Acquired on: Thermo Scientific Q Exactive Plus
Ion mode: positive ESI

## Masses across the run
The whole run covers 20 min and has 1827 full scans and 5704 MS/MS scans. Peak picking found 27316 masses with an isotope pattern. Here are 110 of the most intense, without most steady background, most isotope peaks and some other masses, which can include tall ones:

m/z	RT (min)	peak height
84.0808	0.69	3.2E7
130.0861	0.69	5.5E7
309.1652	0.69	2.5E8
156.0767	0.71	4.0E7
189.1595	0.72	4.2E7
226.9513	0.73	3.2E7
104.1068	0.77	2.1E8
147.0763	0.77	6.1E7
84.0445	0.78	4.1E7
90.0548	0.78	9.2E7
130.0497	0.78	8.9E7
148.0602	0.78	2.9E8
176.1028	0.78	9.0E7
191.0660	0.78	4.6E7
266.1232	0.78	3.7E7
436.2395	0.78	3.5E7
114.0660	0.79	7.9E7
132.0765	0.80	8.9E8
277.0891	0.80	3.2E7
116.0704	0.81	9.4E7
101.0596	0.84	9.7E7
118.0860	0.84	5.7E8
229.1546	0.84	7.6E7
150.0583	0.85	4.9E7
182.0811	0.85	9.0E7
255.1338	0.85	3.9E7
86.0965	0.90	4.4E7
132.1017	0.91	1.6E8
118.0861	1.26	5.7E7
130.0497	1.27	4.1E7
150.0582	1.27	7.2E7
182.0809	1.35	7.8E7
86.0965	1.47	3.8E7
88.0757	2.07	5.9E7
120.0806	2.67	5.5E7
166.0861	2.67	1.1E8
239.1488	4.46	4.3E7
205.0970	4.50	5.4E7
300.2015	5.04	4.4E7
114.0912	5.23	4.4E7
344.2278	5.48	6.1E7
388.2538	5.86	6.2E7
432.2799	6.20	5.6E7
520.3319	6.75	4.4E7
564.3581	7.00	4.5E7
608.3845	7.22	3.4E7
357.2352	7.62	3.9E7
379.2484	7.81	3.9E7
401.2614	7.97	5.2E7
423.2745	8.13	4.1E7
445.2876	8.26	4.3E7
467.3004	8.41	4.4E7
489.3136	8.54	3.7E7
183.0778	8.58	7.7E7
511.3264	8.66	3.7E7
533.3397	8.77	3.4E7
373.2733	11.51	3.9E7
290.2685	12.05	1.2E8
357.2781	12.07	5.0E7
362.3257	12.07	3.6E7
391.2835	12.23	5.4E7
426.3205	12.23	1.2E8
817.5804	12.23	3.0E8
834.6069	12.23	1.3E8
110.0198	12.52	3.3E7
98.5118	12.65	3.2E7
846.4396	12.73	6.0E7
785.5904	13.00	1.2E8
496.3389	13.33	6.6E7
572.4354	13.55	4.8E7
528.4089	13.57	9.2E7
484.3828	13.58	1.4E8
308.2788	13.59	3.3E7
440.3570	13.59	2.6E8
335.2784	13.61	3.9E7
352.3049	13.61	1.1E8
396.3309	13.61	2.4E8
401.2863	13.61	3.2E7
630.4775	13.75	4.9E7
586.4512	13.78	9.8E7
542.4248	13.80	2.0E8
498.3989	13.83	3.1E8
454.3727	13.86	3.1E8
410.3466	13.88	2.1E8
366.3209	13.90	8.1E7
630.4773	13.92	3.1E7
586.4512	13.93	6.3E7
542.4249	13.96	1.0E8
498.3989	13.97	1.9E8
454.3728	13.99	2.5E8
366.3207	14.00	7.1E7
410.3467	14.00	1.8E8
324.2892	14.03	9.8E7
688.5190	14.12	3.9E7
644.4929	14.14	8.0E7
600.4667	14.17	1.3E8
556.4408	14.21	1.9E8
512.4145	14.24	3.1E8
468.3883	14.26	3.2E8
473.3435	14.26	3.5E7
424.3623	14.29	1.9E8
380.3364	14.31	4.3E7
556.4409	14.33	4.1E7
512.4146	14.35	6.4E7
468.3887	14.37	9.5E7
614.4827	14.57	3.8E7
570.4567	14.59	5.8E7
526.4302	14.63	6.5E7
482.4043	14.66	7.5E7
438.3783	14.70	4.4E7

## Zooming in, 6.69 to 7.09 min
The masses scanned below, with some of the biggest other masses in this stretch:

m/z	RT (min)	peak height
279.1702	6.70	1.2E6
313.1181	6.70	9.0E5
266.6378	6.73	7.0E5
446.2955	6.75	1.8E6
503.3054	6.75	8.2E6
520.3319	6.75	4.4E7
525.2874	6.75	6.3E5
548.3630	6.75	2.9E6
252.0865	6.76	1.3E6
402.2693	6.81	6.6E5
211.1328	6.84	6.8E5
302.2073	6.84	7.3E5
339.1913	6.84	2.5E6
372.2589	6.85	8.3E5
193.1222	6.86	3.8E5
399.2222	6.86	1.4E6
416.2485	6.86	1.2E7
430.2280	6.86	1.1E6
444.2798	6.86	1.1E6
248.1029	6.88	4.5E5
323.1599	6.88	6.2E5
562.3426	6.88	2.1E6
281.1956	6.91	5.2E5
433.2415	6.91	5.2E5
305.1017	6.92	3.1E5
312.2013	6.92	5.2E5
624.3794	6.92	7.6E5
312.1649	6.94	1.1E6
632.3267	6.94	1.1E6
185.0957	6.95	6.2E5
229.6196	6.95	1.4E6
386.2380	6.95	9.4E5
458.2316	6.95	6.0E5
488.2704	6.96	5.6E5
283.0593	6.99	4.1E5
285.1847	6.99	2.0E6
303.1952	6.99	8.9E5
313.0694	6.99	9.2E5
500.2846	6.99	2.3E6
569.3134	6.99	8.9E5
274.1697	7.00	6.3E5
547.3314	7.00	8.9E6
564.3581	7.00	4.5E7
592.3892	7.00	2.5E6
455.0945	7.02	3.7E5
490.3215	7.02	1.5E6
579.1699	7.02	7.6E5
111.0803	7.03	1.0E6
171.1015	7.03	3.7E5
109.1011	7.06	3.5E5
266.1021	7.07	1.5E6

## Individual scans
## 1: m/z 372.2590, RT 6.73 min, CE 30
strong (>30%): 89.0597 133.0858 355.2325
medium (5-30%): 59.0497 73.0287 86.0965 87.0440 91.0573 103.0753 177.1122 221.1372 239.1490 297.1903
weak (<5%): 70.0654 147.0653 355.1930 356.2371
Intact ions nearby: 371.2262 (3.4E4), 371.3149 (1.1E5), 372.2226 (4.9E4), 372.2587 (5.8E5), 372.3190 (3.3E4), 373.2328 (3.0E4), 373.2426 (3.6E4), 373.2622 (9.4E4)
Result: C16H38NO8+; most likely C16H34O8 as [M+NH4]+. No structure assigned. Class: Organooxygen compounds.
Ranked candidates for C16H34O8 [M+NH4]+:
  COCCOCCOCCOCCOCCOCCOCCOC (8%)
  CC(O)COC(C)COCCOCCOCCOCCOCCO (in silico) (6%)
  OCCCOCCOCCOCCOCCOCCOCCCO (4%)
  something else (82%)
Fragment ions:
  355.2325 C16H35O8+ (NH3 lost)
  297.1903 C13H29O7+ (C3H9NO lost)
  239.1490 C10H23O6+
  177.1122 C8H17O4+
  147.0653 C6H11O4+
  103.0753 C5H11O2+
  89.0597 C4H9O2+
  87.0440 C4H7O2+
  73.0287 C3H5O2+
  59.0497 C3H7O+

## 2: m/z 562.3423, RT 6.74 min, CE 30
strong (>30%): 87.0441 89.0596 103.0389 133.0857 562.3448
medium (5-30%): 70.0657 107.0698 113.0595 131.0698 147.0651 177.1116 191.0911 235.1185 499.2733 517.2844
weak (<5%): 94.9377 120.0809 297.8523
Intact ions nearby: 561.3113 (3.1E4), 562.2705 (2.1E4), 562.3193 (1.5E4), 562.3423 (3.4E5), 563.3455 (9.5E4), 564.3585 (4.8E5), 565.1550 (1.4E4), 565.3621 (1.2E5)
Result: C24H52NO13+; most likely C24H48O13 as [M+NH4]+. No structure assigned. Class: Carboxylic acids and derivatives.
Ranked candidates for C24H48O13 [M+NH4]+:
  CCOC(=O)COCCOCCOCCOCCOCCOCCOCCOCCOCCOCCO (in silico) (19%)
  COC(=O)CCOCCOCCOCCOCCOCCOCCOCCOCCOCCOCCO (3%)
  something else (78%)
Fragment ions:
  562.3448 precursor
  517.2844 C22H45O13+ (C2H7N lost)
  499.2733 C22H43O12+
  191.0911 C8H15O5+
  177.1116 C8H17O4+
  147.0651 C6H11O4+
  131.0698 C6H11O3+
  113.0595 C6H9O2+
  107.0698 C4H11O3+
  103.0389 C4H7O3+
  89.0596 C4H9O2+
  87.0441 C4H7O2+

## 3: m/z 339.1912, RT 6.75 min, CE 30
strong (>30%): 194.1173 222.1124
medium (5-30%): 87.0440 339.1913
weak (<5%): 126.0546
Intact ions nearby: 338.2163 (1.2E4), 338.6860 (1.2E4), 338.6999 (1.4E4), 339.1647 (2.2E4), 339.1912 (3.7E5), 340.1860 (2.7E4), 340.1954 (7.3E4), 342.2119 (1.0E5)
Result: C17H27N2O5+ fits the precursor's mass; [M+H]+ of C17H26N2O5. Structure not assigned.
Fragment ions:
  339.1913 precursor
  222.1124 C12H16NO3+
  194.1173 C11H16NO2+
  126.0546 C6H8NO2+
  87.0440 C4H7O2+

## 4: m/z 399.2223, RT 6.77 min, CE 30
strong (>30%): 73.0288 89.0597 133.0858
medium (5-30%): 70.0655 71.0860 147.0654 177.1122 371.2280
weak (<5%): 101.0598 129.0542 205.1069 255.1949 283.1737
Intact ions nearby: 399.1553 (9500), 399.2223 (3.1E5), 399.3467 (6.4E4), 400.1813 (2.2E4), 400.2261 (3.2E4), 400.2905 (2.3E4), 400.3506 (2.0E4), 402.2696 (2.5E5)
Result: C17H35O10+; most likely C17H34O10 as [M+H]+. No structure assigned.
Ranked candidates for C17H34O10 [M+H]+:
  O=COCCOCCOCCOCCOCCOCCOCCOCCO (in silico) (17%)
  O=C(O)CCOCCOCCOCCOCCOCCOCCOCCO (15%)
  something else (68%)
Fragment ions:
  371.2280 C16H35O9+ (CO lost)
  255.1949 C15H27O3+
  205.1069 C9H17O5+
  177.1122 C8H17O4+
  147.0654 C6H11O4+
  129.0542 C6H9O3+
  101.0598 C5H9O2+
  89.0597 C4H9O2+
  73.0288 C3H5O2+
  71.0860 C5H11+

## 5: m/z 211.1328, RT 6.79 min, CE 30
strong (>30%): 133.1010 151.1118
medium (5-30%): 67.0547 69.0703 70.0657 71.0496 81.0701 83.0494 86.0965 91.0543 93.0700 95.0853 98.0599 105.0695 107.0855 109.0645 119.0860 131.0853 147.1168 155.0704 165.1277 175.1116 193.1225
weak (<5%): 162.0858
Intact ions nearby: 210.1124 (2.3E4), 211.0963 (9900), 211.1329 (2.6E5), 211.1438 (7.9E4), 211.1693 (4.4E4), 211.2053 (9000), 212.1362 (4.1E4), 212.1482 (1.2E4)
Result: Putatively Jasmonic acid (C12H18O3, [M+H]+): CCC=CCC1C(=O)CCC1CC(=O)O.
Fragment ions:
  193.1225 C12H17O2+ (H2O lost)
  175.1116 C12H15O+ (2 H2O lost)
  165.1277 C11H17O+ (CH2O2 lost)
  155.0704 C8H11O3+ (C4H8 lost)
  151.1118 C10H15O+ (C2H4O2 lost)
  147.1168 C11H15+ (CH2O2 + H2O lost)
  131.0853 C10H11+
  119.0860 C9H11+ (C3H8O3 lost)
  109.0645 C7H9O+
  107.0855 C8H11+
  105.0695 C8H9+
  93.0700 C7H9+
  91.0543 C7H7+
  81.0701 C6H9+

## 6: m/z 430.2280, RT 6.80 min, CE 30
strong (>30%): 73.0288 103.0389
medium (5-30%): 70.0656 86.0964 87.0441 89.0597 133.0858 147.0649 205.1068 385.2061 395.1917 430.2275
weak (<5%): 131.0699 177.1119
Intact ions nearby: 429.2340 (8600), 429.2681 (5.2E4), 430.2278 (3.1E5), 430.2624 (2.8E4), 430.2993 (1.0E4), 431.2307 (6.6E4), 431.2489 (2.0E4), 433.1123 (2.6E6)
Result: Tentative composition C17H36NO11+. Class: Carboxylic acids and derivatives.
Fragment ions:
  430.2275 precursor
  395.1917 C17H31O10+ (H2O + NH3 lost)
  385.2061 C16H33O10+ (CH3NO lost)
  205.1068 C9H17O5+
  177.1119 C8H17O4+
  147.0649 C6H11O4+
  131.0699 C6H11O3+
  103.0389 C4H7O3+
  89.0597 C4H9O2+
  87.0441 C4H7O2+
  73.0288 C3H5O2+

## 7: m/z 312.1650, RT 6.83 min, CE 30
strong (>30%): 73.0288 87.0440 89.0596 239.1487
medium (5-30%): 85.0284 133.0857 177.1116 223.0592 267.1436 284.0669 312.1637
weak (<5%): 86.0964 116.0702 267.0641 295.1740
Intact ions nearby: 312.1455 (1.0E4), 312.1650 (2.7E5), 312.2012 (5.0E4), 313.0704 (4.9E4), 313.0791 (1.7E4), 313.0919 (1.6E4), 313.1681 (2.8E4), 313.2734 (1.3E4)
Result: C12H26NO8+; most likely C12H22O8 as [M+NH4]+. No structure assigned.
Ranked candidates for C12H22O8 [M+NH4]+:
  O=COCCOCCOCCOCCOCCOC=O (in silico) (18%)
  something else (82%)
Fragment ions:
  312.1637 precursor
  267.1436 C11H23O7+ (CH3NO lost)
  239.1487 C10H23O6+ (C2H3NO2 lost)
  177.1116 C8H17O4+
  89.0596 C4H9O2+
  87.0440 C4H7O2+
  85.0284 C4H5O2+
  73.0288 C3H5O2+

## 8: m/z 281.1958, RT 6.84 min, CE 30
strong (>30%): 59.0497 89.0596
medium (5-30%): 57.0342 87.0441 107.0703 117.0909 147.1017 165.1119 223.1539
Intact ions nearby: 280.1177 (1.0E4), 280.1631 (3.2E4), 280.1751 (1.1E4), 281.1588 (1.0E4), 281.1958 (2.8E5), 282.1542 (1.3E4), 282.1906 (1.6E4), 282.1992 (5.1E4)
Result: C13H29O6+; most likely C13H28O6 as [M+H]+. No structure assigned.
Ranked candidates for C13H28O6 [M+H]+:
  COCC(O)COC(C)COC(C)COC(C)CO (35%)
  something else (65%)
Fragment ions:
  223.1539 C10H23O5+ (C3H6O lost)
  165.1119 C7H17O4+
  147.1017 C7H15O3+
  117.0909 C6H13O2+
  107.0703 C4H11O3+
  89.0596 C4H9O2+
  87.0441 C4H7O2+
  59.0497 C3H7O+
  57.0342 C3H5O+

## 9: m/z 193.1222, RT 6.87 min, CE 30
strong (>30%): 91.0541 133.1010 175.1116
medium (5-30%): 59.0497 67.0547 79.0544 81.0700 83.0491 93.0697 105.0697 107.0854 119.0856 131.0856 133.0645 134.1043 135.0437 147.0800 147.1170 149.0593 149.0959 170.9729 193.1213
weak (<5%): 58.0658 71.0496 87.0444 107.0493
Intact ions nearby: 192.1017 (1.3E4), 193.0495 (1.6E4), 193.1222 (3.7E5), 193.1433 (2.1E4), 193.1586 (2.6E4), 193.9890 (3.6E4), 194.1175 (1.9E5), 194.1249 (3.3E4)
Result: Comes out with scan 5, and the two masses fit one molecule, C12H18O3, as [M+H]+ there and [M+H-H2O]+ here. So this ion is probably C12H17O2+.
Ranked candidates:
  Jasmonic acid, CCC=CCC1C(=O)CCC1CC(=O)O as [M+H-H2O]+ (25%)
  3a,4,5,5a,6,7,8,9b-octahydro-3H-benzo[g][1]benzofuran-2-one, O=C1CC2CCC3CCCC=C3C2O1 as [M+H]+ (8%)
  something else (67%)
Fragment ions:
  193.1213 precursor
  175.1116 C12H15O+ (H2O lost)
  149.0959 C10H13O+ (C2H4O lost)
  149.0593 C9H9O2+ (C3H8 lost)
  147.1170 C11H15+ (CH2O2 lost)
  147.0800 C10H11O+ (C2H6O lost)
  135.0437 C8H7O2+ (C4H10 lost)
  133.0645 C9H9O+ (C3H8O lost)
  131.0856 C10H11+ (C2H6O2 lost)
  119.0856 C9H11+ (C3H6O2 lost)
  107.0854 C8H11+ (C4H6O2 lost)
  107.0493 C7H7O+ (C5H10O lost)
  105.0697 C8H9+ (C4H8O2 lost)
  93.0697 C7H9+
  91.0541 C7H7+
  87.0444 C4H7O2+
  83.0491 C5H7O+
  81.0700 C6H9+
  79.0544 C6H7+
  71.0496 C4H7O+
  67.0547 C5H7+
  59.0497 C3H7O+

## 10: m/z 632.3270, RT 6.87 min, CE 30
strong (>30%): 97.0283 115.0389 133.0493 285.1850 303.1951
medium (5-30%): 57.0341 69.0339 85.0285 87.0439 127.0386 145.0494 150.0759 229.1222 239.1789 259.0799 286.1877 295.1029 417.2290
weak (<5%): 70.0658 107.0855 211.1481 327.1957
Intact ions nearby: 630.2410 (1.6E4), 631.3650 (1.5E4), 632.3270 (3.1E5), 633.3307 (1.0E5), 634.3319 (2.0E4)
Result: C30H50NO13+; most likely C30H46O13 as [M+NH4]+. No structure assigned.
Fragment ions:
  327.1957 C21H27O3+
  303.1951 C19H27O3+
  295.1029 C11H19O9+
  285.1850 C19H25O2+
  239.1789 C18H23+
  229.1222 C15H17O2+
  211.1481 C16H19+
  150.0759 C5H12NO4+
  145.0494 C6H9O4+
  133.0493 C5H9O4+
  127.0386 C6H7O3+
  115.0389 C5H7O3+
  107.0855 C8H11+
  97.0283 C5H5O2+
  87.0439 C4H7O2+
  85.0285 C4H5O2+
  69.0339 C4H5O+
  57.0341 C3H5O+

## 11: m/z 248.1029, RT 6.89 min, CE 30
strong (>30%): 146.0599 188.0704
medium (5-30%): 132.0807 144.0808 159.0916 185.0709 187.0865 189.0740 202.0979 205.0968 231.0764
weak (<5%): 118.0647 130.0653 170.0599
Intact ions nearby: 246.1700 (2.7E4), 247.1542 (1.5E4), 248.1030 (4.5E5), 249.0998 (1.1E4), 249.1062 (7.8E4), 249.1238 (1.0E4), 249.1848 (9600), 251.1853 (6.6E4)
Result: C12H13N3O3, [M+H]+, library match (level 2). SMILES c12ccccc1c(CC(NC(N)=O)C(=O)O)c[nH]2.
Fragment ions:
  231.0764 C12H11N2O3+ (NH3 lost)
  205.0968 C11H13N2O2+ (HNCO lost)
  202.0979 C11H12N3O+ (CH2O2 lost)
  188.0704 C11H10NO2+ (CH4N2O lost)
  187.0865 C11H11N2O+ (CH3NO2 lost)
  185.0709 C11H9N2O+ (CH5NO2 lost)
  170.0599 C11H8NO+ (CH6N2O2 lost)
  159.0916 C10H11N2+ tryptophan immonium
  146.0599 C9H8NO+
  144.0808 C10H10N+
  132.0807 C9H10N+
  130.0653 C9H8N+ indolylmethyl (quinolinium)
  118.0647 C8H8N+

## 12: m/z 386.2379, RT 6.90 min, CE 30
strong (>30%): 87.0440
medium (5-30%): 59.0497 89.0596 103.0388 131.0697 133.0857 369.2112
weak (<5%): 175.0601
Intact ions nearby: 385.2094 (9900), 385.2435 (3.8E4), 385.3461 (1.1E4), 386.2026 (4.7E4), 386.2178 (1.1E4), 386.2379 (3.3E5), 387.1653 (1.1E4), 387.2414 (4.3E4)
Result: C16H36NO9+; most likely C16H32O9 as [M+NH4]+. No structure assigned.
Ranked candidates for C16H32O9 [M+NH4]+:
  CC(=O)OCCOCCOCCOCCOCCOCCOCCO (in silico) (7%)
  COC(=O)CCOCCOCCOCCOCCOCCOCCO (3%)
  something else (90%)
Fragment ions:
  369.2112 C16H33O9+ (NH3 lost)
  175.0601 C7H11O5+
  131.0697 C6H11O3+
  103.0388 C4H7O3+
  89.0596 C4H9O2+
  87.0440 C4H7O2+
  59.0497 C3H7O+

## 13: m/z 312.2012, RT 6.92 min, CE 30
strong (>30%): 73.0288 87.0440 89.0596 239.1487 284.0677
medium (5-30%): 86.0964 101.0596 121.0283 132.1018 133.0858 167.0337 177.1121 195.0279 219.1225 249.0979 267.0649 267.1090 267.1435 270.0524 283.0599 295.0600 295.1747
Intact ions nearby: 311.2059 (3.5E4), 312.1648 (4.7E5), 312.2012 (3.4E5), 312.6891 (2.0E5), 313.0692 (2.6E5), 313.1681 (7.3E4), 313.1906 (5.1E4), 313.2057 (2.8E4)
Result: The ion is C13H30NO7+.
Fragment ions:
  295.1747 C13H27O7+ (NH3 lost)
  267.1435 C11H23O7+ (C2H7N lost)
  239.1487 C10H23O6+ (C3H7NO lost)
  219.1225 C10H19O5+
  177.1121 C8H17O4+
  121.0283 C7H5O2+
  101.0596 C5H9O2+
  89.0596 C4H9O2+
  87.0440 C4H7O2+
  73.0288 C3H5O2+

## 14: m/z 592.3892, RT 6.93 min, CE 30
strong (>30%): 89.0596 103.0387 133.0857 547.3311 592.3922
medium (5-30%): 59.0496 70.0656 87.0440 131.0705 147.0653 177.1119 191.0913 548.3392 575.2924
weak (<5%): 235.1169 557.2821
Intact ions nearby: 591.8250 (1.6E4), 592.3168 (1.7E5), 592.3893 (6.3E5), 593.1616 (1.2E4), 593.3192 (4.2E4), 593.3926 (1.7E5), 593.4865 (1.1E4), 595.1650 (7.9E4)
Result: C26H58NO13+; most likely C26H54O13 as [M+NH4]+. No structure assigned.
Fragment ions:
  592.3922 precursor
  547.3311 C24H51O13+ (C2H7N lost)
  235.1169 C10H19O6+
  191.0913 C8H15O5+
  177.1119 C8H17O4+
  147.0653 C6H11O4+
  131.0705 C6H11O3+
  103.0387 C4H7O3+
  89.0596 C4H9O2+
  87.0440 C4H7O2+
  59.0496 C3H7O+

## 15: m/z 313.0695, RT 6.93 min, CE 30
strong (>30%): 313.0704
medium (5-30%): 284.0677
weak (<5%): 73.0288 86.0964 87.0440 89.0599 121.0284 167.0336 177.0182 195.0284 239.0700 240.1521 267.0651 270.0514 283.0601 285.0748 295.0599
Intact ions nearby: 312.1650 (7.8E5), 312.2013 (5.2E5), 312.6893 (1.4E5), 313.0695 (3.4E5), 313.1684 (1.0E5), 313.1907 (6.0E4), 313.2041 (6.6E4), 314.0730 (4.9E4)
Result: Tentative formulas, best first: C9H17N2O8S+ 0.17. Neutral losses: H2O to 295.0599, CH2O2 to 267.0651. By mass alone: 89.0599 C4H9O2+, 87.0440 C4H7O2+, 86.0964 C5H12N+, 73.0288 C3H5O2+. The spectrum may be mixed.

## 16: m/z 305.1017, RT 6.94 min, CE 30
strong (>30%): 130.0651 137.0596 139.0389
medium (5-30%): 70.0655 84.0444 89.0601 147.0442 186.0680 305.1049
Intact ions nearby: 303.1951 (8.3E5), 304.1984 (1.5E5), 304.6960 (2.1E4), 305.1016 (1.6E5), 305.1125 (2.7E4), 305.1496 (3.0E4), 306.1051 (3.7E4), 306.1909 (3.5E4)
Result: [M+H]+ of C16H16O6; a weak lead is Symplocosidin, COc1cc(C2Oc3cc(O)cc(O)c3CC2O)ccc1O or something close to it. Class: Flavonoids.
Ranked candidates for C16H16O6 [M+H]+:
  Symplocosidin, COc1cc(C2Oc3cc(O)cc(O)c3CC2O)ccc1O (33%)
  4'-O-Methylcatechin, COc1ccc(C2Oc3cc(O)cc(O)c3CC2O)cc1O (10%)
  something else (57%)
Fragment ions:
  305.1049 precursor
  147.0442 C9H7O2+
  139.0389 C7H7O3+
  137.0596 C8H9O2+
  89.0601 C4H9O2+

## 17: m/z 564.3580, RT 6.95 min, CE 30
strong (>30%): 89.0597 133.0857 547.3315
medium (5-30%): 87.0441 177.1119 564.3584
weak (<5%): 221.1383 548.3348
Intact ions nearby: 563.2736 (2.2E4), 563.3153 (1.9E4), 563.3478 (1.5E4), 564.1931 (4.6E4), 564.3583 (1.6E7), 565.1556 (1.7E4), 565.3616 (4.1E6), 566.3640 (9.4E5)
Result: [M+NH4]+, C24H50O13, OCCOCCOCCOCCOCCOCCOCCOCCOCCOCCOCCOCCO, dodecaethylene glycol [level 2]. (Organooxygen compounds).
Fragment ions:
  564.3584 precursor
  547.3315 C24H51O13+ (NH3 lost)
  221.1383 C10H21O5+
  177.1119 C8H17O4+
  89.0597 C4H9O2+
  87.0441 C4H7O2+

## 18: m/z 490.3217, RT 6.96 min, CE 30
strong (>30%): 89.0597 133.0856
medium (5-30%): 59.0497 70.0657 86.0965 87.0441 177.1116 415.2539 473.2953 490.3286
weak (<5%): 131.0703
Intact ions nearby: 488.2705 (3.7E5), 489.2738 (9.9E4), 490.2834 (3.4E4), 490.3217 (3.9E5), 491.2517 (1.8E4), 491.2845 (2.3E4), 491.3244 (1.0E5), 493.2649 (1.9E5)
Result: C21H48NO11+; most likely C21H44O11 as [M+NH4]+. No structure assigned.
Fragment ions:
  473.2953 C21H45O11+ (NH3 lost)
  415.2539 C18H39O10+ (C3H9NO lost)
  177.1116 C8H17O4+
  131.0703 C6H11O3+
  89.0597 C4H9O2+
  87.0441 C4H7O2+
  59.0497 C3H7O+

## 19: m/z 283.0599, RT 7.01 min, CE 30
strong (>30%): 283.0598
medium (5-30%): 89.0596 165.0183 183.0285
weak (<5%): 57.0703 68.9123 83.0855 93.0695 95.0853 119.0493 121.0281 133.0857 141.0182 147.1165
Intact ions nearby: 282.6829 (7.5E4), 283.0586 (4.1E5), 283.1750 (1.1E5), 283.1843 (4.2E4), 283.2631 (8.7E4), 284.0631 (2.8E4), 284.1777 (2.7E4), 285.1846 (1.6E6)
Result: Tentative formulas, best first: C16H11O5+ 0.90. The first would be C16H10O5 as [M+H]+. Under C16H11O5+: peaks explained: 183.0285 C8H7O5+, 165.0183 C8H5O4+, 141.0182 C6H5O4+, 121.0281 C7H5O2+, 119.0493 C8H7O+.

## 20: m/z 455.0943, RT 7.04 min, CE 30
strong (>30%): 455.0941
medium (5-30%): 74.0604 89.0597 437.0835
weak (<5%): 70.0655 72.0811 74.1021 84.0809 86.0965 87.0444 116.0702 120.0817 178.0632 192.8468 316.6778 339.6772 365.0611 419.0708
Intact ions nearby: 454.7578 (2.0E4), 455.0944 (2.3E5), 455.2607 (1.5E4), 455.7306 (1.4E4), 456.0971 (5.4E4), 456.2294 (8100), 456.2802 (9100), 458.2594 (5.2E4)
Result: Neutral losses: H2O to 437.0835. By mass alone: 116.0702 C5H10NO2+, 89.0597 C4H9O2+, 87.0444 C4H7O2+, 86.0965 C5H12N+, 84.0809 C5H10N+, 74.0604 C3H8NO+, 72.0811 C4H10N+, 70.0655 C4H8N+. Commonly read as 89.0597 (polyethylene glycol unit), 86.0965 (leucine or isoleucine immonium), 84.0809 (lysine or pipecolate immonium), though other structures fit.

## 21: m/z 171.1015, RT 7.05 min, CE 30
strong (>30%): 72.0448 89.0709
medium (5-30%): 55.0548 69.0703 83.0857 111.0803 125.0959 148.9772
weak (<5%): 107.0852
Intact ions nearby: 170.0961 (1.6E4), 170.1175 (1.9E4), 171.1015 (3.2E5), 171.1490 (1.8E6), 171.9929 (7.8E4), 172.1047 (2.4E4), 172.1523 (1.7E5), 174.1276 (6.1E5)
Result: The ion is C9H15O3+. Another ion of the same compound would help confirm this. The spectrum may be mixed.

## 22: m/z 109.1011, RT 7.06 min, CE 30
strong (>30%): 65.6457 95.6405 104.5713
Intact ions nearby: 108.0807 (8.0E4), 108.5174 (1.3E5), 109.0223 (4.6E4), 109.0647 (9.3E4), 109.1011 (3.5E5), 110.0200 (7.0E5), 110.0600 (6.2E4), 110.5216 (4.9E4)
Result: Tentative composition C8H13+. May be an in-source fragment. Some main peaks are unassigned, so the spectrum may be mixed. The spectrum may be mixed.

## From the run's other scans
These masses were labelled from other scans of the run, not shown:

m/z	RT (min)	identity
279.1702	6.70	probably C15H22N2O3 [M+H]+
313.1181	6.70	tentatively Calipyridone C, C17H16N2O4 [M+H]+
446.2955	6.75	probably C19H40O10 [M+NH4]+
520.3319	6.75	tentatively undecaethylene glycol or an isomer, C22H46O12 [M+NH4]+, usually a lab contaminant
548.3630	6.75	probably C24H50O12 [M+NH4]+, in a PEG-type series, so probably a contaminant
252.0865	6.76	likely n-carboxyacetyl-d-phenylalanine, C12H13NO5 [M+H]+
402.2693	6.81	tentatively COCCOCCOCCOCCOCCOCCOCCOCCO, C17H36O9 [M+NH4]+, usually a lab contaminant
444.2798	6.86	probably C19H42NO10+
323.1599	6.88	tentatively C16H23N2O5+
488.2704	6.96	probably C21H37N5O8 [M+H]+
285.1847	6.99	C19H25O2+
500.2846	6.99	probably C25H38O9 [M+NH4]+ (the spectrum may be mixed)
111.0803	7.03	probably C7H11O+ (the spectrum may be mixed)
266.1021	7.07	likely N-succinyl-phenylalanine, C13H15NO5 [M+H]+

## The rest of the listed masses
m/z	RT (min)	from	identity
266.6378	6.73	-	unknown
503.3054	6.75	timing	probably [M+H]+ of the molecule that gives 520.3319 (tentatively undecaethylene glycol or an isomer), usually a lab contaminant
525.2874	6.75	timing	probably [M+Na]+ of the molecule that gives 520.3319 (tentatively undecaethylene glycol or an isomer), usually a lab contaminant
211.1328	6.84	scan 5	putatively Jasmonic acid, C12H18O3 [M+H]+
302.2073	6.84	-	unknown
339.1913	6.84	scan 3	probably C17H26N2O5 [M+H]+
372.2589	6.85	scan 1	probably C16H34O8 [M+NH4]+
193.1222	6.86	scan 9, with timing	probably [M+H-H2O]+ of the molecule that gives 211.1328 (putatively Jasmonic acid)
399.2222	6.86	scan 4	probably C17H34O10 [M+H]+
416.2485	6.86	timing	probably [M+NH4]+ of the molecule that gives 399.2222 (C17H34O10)
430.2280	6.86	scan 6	tentatively C17H36NO11+
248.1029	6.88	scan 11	putatively NC(=O)NC(Cc1c[nH]c2ccccc12)C(=O)O, C12H13N3O3 [M+H]+
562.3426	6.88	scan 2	probably C24H48O13 [M+NH4]+, in a PEG-type series, so probably a contaminant
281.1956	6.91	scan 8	probably C13H28O6 [M+H]+
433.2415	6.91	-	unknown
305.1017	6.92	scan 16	tentatively Symplocosidin or an isomer, C16H16O6 [M+H]+
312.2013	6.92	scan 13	C13H30NO7+
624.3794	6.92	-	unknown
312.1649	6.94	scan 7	probably C12H22O8 [M+NH4]+
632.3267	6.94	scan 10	probably C30H46O13 [M+NH4]+
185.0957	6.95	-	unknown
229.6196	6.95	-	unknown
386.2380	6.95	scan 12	probably C16H32O9 [M+NH4]+
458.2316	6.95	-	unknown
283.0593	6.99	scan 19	unknown
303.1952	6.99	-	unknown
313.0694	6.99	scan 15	unknown
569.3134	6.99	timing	probably [M+Na]+ of the molecule that gives 564.3581 (putatively dodecaethylene glycol), usually a lab contaminant
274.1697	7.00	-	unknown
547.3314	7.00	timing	probably [M+H]+ of the molecule that gives 564.3581 (putatively dodecaethylene glycol), usually a lab contaminant
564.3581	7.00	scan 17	putatively dodecaethylene glycol, C24H50O13 [M+NH4]+, usually a lab contaminant
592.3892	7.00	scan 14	probably C26H54O13 [M+NH4]+, in a PEG-type series, so probably a contaminant
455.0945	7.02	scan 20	unknown
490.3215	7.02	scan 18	probably C21H44O11 [M+NH4]+
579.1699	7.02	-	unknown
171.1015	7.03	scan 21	probably C9H15O3+ (the spectrum may be mixed)
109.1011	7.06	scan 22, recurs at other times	tentatively C8H13+ (the spectrum may be mixed) (perhaps background, or a peak's tail)

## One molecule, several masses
- At 6.75 min, 3 masses probably come from one molecule, tentatively undecaethylene glycol or an isomer (C22H46O12), usually a lab contaminant: 520.3319 [M+NH4]+, 503.3054 [M+H]+ and 525.2874 [M+Na]+.
- At 6.84 min, 2 masses probably come from one molecule, putatively Jasmonic acid (C12H18O3): 211.1328 [M+H]+ and 193.1222 [M+H-H2O]+.
- At 6.86 min, 2 masses probably come from one molecule, C17H34O10: 399.2222 [M+H]+ and 416.2485 [M+NH4]+.
- At 7.00 min, 3 masses probably come from one molecule, putatively dodecaethylene glycol (C24H50O13), usually a lab contaminant: 564.3581 [M+NH4]+, 547.3314 [M+H]+ and 569.3134 [M+Na]+.